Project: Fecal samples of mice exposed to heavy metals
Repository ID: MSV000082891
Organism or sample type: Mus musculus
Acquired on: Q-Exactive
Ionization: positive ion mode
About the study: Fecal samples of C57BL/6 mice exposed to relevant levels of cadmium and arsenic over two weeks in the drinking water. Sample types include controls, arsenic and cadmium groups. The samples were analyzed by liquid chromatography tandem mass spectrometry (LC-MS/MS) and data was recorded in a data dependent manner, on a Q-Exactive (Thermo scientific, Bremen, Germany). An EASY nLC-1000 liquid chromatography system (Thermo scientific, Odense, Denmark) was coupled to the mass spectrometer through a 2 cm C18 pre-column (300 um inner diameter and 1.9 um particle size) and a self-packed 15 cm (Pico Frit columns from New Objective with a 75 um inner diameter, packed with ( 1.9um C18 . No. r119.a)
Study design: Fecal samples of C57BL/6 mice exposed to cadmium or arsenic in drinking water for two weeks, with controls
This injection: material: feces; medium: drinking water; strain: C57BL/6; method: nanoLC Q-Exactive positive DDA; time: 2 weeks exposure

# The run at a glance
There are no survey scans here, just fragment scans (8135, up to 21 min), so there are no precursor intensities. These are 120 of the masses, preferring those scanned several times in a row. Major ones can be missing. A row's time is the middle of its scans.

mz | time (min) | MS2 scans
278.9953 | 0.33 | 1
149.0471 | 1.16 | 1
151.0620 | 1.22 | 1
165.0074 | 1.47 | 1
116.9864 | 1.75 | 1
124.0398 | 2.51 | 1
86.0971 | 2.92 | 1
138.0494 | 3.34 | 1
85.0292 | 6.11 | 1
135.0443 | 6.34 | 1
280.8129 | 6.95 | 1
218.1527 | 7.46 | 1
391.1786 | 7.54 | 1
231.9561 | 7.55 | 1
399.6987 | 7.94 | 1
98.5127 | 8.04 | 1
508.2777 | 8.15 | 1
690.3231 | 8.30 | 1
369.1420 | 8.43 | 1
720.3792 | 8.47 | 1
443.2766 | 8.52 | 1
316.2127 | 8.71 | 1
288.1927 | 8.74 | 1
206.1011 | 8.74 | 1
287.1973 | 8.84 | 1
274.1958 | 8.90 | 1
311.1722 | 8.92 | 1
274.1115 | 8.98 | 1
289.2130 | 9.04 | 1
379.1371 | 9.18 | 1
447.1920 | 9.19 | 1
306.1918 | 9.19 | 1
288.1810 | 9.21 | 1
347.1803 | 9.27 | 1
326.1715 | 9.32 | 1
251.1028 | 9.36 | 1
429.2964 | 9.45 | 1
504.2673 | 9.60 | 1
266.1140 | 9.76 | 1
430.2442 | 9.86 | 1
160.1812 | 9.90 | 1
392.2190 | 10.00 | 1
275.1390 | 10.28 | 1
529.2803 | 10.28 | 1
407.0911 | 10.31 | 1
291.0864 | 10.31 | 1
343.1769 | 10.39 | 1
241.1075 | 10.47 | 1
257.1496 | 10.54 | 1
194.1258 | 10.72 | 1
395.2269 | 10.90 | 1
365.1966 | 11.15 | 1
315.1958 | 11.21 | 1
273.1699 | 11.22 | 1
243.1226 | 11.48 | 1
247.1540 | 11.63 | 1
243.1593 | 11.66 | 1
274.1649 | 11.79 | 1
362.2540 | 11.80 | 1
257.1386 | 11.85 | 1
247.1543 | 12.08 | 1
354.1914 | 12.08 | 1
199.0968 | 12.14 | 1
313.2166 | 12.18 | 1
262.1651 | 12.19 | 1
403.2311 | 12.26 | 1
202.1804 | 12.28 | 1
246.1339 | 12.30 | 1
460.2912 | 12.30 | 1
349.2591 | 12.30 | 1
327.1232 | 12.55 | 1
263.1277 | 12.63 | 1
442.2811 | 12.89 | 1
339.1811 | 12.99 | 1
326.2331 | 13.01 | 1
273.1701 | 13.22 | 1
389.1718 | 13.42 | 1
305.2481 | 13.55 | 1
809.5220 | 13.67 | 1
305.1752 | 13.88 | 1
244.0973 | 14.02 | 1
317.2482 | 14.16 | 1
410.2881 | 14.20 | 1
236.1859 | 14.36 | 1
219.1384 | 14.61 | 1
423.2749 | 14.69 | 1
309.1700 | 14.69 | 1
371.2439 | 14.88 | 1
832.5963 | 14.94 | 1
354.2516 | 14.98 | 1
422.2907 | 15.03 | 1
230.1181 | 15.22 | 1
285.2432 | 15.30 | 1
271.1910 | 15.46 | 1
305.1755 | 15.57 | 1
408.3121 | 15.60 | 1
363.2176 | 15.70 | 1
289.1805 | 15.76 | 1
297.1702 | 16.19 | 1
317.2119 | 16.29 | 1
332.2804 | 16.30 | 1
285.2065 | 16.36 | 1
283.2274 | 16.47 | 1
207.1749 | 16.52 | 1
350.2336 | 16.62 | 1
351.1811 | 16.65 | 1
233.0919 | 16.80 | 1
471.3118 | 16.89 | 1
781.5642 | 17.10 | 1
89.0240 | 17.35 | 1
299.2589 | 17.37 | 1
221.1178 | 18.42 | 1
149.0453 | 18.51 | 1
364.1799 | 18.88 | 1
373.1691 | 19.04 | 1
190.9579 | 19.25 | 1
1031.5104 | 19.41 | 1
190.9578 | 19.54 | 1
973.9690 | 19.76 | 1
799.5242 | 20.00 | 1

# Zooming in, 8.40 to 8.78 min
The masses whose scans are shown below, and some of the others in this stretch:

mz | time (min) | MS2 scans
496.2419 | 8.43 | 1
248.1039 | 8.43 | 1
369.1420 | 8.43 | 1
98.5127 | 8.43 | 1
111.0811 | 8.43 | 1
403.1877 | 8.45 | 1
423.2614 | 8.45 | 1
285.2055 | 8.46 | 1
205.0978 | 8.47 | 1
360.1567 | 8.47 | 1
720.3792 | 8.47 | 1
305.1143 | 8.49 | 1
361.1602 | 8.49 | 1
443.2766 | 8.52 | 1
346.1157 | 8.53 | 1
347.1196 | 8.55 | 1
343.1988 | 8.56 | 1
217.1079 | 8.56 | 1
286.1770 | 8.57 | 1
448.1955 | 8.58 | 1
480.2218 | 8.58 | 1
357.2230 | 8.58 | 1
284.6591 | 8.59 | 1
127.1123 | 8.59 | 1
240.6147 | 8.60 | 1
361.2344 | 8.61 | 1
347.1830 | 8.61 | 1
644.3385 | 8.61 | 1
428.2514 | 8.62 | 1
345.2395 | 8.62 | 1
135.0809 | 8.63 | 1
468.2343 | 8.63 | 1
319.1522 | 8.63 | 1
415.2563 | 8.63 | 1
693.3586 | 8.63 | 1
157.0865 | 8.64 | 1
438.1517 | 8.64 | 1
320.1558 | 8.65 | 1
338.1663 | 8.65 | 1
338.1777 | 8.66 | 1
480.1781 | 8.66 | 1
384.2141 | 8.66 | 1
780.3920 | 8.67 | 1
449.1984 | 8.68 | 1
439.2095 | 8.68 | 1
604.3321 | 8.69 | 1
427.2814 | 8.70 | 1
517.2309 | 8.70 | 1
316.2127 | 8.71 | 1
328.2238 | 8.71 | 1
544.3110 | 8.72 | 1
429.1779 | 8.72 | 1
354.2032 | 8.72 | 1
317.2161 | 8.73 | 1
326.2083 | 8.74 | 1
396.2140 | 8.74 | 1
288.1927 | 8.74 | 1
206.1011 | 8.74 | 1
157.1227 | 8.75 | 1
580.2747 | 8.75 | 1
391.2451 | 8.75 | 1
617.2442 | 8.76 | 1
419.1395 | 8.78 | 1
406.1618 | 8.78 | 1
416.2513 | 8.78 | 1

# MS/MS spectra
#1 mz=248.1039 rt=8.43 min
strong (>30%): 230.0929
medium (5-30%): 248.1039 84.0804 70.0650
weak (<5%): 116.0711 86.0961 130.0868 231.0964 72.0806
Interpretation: Tentative composition C12H14N3O3+. Estimated probability 0.76.

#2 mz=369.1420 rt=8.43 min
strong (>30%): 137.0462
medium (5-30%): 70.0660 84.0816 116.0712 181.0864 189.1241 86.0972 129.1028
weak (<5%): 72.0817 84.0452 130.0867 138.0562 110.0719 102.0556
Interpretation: By mass alone: 116.0712 C5H10NO2+, 86.0972 C5H12N+, 84.0816 C5H10N+, 70.0660 C4H8N+. Formula candidates: C15H21N4O7+, score 0.11.

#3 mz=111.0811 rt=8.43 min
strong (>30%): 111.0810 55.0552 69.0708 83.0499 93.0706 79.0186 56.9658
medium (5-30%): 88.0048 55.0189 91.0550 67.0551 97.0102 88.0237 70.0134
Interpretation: Ion formula C7H11O+; adduct and structure open. Estimated probability 0.99.

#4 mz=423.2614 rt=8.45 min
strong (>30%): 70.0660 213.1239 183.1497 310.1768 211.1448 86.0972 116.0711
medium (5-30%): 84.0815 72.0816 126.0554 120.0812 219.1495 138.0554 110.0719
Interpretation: Likely formula C21H34N4O5 ([M+H]+, ion C21H35N4O5+). Estimated probability 0.98.
Chance of each structure for C21H34N4O5 [M+H]+: 12% CC(C)CC(N)C(=O)N1CCCC1C(=O)N1CCCC1C(=O)N1CCCC1C(=O)O (in silico) | 9% CCC(C)C(N)C(=O)N1CCCC1C(=O)N1CCCC1C(=O)N1CCCC1C(=O)O (in silico) | 79% other

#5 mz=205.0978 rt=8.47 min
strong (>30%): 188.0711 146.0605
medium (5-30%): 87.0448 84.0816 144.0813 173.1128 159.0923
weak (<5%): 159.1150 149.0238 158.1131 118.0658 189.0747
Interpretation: [M+H]+ of Tryptophan (C11H12N2O2); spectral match. NC(Cc1c[nH]c2ccccc12)C(=O)O The isomer O=C(O)CNCc1c[nH]c2ccccc12 fits about as well.

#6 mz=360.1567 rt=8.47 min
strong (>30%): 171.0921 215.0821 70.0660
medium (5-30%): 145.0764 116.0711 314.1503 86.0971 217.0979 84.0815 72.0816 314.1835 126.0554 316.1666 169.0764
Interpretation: Likely formula C18H21N3O5 ([M+H]+, ion C18H22N3O5+). Estimated probability 0.91.
Chance of each structure for C18H21N3O5 [M+H]+: 10% CC(C)C(NC(=O)C1Cc2c([nH]c3ccccc23)C(C(=O)O)N1)C(=O)O (in silico) | 90% other

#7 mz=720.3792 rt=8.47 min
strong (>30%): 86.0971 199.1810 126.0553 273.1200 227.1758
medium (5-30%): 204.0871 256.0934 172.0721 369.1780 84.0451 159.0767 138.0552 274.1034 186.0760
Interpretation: Likely formula C30H53N7O13 ([M+H]+, ion C30H54N7O13+). Estimated probability 0.93.

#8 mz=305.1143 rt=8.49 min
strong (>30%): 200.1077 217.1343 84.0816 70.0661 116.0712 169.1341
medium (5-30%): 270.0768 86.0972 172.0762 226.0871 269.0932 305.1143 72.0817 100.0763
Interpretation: Tentative composition C15H17N2O5+. Estimated probability 0.59.

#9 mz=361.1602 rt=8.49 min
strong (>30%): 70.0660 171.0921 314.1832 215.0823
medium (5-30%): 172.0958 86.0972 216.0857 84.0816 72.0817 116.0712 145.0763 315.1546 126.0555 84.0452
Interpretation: Neutral losses: CH2O2 to 315.1546. Likely formula C18H21N3O5 ([M+H]+, ion C18H22N3O5+). What was isolated is the M+1 isotope of that ion. Estimated probability 0.80.

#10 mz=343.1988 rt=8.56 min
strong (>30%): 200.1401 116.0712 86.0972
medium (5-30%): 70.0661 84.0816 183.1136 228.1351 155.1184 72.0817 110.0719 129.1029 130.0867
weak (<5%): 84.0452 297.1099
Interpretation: Likely formula C15H26N4O5 ([M+H]+, ion C15H27N4O5+). Estimated probability 0.97. Class: Carboxylic acids and derivatives.
Chance of each structure for C15H26N4O5 [M+H]+: 27% Asn-Ile-Pro, CCC(C)C(NC(=O)C(N)CC(N)=O)C(=O)N1CCCC1C(=O)O | 9% Asn-Leu-Pro, CC(C)CC(NC(=O)C(N)CC(N)=O)C(=O)N1CCCC1C(=O)O | 64% other

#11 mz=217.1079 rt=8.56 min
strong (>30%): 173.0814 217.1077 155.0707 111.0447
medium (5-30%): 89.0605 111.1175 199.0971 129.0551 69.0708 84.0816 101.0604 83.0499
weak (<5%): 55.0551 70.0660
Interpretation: The ion is best explained as C10H17O5+.

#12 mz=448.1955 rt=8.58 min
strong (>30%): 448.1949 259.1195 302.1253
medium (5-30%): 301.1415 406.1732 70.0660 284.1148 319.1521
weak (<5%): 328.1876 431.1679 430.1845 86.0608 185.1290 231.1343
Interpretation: Likely formula C19H25N7O6 ([M+H]+, ion C19H26N7O6+). Estimated probability 0.95.
Chance of each structure for C19H25N7O6 [M+H]+: 14% NC1=NC2NCC(CNc3ccc(C(=O)NC(CCC(=O)O)C(=O)O)cc3)NC2C(=O)N1 | 3% NC1(CNc2ccc(C(=O)NC(CCC(=O)O)C(=O)O)cc2)NC(=O)C2=C(NCCN2)N1 | 83% other

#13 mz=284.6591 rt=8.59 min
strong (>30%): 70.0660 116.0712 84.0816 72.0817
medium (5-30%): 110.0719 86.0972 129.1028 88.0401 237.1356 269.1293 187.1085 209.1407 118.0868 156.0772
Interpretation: By mass alone: 84.0816 C5H10N+, 72.0817 C4H10N+, 70.0660 C4H8N+.

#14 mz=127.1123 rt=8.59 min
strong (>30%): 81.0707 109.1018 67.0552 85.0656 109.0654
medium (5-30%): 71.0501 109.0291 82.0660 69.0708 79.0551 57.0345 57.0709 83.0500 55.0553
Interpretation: Ion formula C8H15O+; adduct and structure open. Estimated probability 1.00.

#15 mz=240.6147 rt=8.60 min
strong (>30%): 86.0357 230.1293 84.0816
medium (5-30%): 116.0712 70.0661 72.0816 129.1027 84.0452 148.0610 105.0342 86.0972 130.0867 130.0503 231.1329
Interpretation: No confident match or formula.

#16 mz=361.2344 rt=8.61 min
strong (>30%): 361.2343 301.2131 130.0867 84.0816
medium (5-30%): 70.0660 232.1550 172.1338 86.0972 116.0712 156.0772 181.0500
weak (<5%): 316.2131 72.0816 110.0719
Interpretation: Likely formula C17H32N2O6 ([M+H]+, ion C17H33N2O6+). Estimated probability 0.78.

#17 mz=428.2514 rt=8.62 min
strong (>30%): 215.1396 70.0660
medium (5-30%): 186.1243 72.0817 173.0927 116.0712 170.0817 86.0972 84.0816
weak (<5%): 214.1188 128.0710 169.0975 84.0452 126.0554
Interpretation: Likely formula C19H33N5O6 ([M+H]+, ion C19H34N5O6+). Estimated probability 0.94.
Chance of each structure for C19H33N5O6 [M+H]+: 8% CC(C)C(NC(=O)C1CCCN1C(=O)C(NC(=O)C(N)CC(N)=O)C(C)C)C(=O)O (in silico) | 5% CC(N)C(=O)NC(C)C(=O)NC(C)C(=O)N1CCCC1C(=O)NC(C(=O)O)C(C)C | 87% other

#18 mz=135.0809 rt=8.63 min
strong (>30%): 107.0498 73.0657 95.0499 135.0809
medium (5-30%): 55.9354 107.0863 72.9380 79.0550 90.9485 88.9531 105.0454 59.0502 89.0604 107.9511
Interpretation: Ion formula C9H11O+; adduct and structure open. Estimated probability 1.00.

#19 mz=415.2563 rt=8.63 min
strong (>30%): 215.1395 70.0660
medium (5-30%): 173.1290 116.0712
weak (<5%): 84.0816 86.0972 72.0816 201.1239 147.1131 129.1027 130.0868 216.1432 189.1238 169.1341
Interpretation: Likely formula C19H34N4O6 ([M+H]+, ion C19H35N4O6+). Estimated probability 0.99.
Chance of each structure for C19H34N4O6 [M+H]+: 8% CCC(C)C(NC(=O)C(N)CO)C(=O)N1CCCC1C(=O)NC(C(=O)O)C(C)C (in silico) | 4% CC(C)CC(NC(=O)C(N)CO)C(=O)N1CCCC1C(=O)NC(C(=O)O)C(C)C (in silico) | 88% other

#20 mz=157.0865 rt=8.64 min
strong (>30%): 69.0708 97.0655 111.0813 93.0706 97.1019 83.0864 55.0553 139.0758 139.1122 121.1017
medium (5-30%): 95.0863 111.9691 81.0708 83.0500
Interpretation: Ion formula C8H13O3+; adduct and structure open. Estimated probability 0.99.

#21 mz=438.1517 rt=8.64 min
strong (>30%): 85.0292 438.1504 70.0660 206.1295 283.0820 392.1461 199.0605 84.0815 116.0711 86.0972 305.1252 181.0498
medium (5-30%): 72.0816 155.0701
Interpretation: Neutral losses: CH2O2 to 392.1461. By mass alone: 116.0711 C5H10NO2+, 86.0972 C5H12N+, 85.0292 C4H5O2+, 84.0815 C5H10N+, 70.0660 C4H8N+. Formula candidates: C19H24N3O9+, score 0.84. Top candidate: [M+H]+ of C19H23N3O9.

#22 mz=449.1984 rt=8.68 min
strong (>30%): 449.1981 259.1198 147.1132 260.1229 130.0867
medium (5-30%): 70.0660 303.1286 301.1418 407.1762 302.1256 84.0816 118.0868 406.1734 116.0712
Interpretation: By mass alone: 147.1132 C6H15N2O2+, 118.0868 C5H12NO2+, 116.0712 C5H10NO2+, 84.0816 C5H10N+, 70.0660 C4H8N+.

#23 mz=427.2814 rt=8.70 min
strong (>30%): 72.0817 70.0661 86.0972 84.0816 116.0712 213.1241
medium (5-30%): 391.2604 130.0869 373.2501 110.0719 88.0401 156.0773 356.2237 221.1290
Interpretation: Likely formula C22H38N2O6 ([M+H]+, ion C22H39N2O6+). Estimated probability 0.94.

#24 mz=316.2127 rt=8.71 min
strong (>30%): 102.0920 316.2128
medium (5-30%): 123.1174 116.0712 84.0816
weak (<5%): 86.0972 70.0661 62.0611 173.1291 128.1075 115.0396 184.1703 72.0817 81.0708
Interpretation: Likely formula C16H29NO5 ([M+H]+, ion C16H30NO5+). Estimated probability 0.97.
Chance of each structure for C16H29NO5 [M+H]+: 10% COC(=O)CCC(=O)OCCN1C(C)(C)CC(O)CC1(C)C | 4% CC1(C)CC(OC(=O)CCCC(=O)O)CC(C)(C)N1CCO (in silico) | 4% COC(=O)CCC(=O)OC1CC(C)(C)N(CCO)C(C)(C)C1 (in silico) | 82% other

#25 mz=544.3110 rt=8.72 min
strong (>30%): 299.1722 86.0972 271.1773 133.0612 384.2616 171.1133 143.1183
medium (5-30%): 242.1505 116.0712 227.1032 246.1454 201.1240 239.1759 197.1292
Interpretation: Likely formula C23H41N7O8 ([M+H]+, ion C23H42N7O8+). A better scan would help confirm this. Estimated probability 0.80.

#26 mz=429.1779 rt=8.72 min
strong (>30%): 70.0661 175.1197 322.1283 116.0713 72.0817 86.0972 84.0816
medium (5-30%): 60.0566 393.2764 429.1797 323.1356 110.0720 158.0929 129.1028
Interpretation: By mass alone: 116.0713 C5H10NO2+, 86.0972 C5H12N+, 84.0816 C5H10N+, 72.0817 C4H10N+, 70.0661 C4H8N+. Formula candidates: C21H25N4O6+, score 0.41.

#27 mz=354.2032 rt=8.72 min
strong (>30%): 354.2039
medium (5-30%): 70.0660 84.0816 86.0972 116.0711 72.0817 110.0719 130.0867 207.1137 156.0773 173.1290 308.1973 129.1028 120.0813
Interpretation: Ion formula C17H28N3O5+; adduct and structure open. Estimated probability 0.98.

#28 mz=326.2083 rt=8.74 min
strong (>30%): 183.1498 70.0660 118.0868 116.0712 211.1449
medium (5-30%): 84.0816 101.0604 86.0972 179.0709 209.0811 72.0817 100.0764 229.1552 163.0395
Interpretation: Likely formula C16H27N3O4 ([M+H]+, ion C16H28N3O4+). Estimated probability 0.98.
Chance of each structure for C16H27N3O4 [M+H]+: 13% Pro-Ile-Pro, CCC(C)C(NC(=O)C1CCCN1)C(=O)N1CCCC1C(=O)O | 8% Ile-Pro-Pro, CCC(C)C(N)C(=O)N1CCCC1C(=O)N1CCCC1C(=O)O | 79% other

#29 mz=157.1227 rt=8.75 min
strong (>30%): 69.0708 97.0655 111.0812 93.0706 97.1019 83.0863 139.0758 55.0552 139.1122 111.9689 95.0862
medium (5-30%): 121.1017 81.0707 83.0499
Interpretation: Likely formula C9H16O2 ([M+H]+, ion C9H17O2+). Estimated probability 0.95.

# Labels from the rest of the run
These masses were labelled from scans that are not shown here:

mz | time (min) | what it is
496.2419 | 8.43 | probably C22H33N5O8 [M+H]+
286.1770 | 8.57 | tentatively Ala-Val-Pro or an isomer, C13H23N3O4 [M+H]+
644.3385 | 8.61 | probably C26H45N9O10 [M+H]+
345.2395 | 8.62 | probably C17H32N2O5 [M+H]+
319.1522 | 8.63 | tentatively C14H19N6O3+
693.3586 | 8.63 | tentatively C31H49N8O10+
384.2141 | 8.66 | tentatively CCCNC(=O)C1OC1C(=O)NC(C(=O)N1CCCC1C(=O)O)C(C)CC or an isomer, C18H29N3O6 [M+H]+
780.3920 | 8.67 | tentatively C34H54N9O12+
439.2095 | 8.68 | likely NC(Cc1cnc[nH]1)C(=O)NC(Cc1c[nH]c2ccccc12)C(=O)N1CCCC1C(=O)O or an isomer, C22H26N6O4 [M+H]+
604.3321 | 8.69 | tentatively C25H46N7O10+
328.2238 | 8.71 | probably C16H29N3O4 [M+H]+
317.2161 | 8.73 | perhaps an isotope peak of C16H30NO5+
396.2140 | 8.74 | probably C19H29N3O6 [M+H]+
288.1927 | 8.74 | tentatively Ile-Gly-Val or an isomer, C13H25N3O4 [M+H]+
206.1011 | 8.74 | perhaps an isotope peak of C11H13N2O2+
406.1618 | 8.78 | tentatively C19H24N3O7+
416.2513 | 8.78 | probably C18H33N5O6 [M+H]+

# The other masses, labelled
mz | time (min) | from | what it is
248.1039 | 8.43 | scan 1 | tentatively C12H14N3O3+
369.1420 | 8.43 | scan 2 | unlabelled
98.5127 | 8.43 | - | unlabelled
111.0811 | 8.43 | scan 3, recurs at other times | C7H11O+ (perhaps background, or a peak's tail)
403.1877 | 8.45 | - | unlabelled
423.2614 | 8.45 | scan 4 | probably C21H34N4O5 [M+H]+
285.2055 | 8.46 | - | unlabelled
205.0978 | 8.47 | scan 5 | putatively Tryptophan or an isomer, C11H12N2O2 [M+H]+
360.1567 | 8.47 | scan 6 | probably C18H21N3O5 [M+H]+
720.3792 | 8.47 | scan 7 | probably C30H53N7O13 [M+H]+
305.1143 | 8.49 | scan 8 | tentatively C15H17N2O5+
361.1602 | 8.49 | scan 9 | perhaps an isotope peak of C18H22N3O5+
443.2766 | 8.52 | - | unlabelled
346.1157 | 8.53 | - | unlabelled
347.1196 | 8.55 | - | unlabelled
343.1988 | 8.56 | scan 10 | probably C15H26N4O5 [M+H]+
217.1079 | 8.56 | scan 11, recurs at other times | C10H17O5+ (perhaps background, or a peak's tail)
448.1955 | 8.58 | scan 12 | probably C19H25N7O6 [M+H]+
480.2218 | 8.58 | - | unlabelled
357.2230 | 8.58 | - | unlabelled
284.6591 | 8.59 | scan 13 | unlabelled
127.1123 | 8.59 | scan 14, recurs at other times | C8H15O+ (perhaps background, or a peak's tail)
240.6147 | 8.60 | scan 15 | unlabelled
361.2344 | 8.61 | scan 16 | probably C17H32N2O6 [M+H]+
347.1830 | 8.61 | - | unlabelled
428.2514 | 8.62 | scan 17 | probably C19H33N5O6 [M+H]+
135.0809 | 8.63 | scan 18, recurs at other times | C9H11O+ (perhaps background, or a peak's tail)
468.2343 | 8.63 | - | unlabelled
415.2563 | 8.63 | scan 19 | probably C19H34N4O6 [M+H]+
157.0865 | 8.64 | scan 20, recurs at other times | C8H13O3+ (perhaps background, or a peak's tail)
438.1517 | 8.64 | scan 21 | unlabelled
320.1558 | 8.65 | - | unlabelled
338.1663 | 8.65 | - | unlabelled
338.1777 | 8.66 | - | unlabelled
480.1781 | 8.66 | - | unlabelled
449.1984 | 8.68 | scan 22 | unlabelled
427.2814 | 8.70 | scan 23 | probably C22H38N2O6 [M+H]+
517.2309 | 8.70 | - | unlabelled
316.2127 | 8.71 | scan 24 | probably C16H29NO5 [M+H]+
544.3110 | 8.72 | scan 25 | probably C23H41N7O8 [M+H]+
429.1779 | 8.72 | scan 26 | unlabelled
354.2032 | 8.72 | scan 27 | C17H28N3O5+
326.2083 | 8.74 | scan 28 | probably C16H27N3O4 [M+H]+
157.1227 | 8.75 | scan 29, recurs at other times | probably C9H16O2 [M+H]+ (perhaps background, or a peak's tail)
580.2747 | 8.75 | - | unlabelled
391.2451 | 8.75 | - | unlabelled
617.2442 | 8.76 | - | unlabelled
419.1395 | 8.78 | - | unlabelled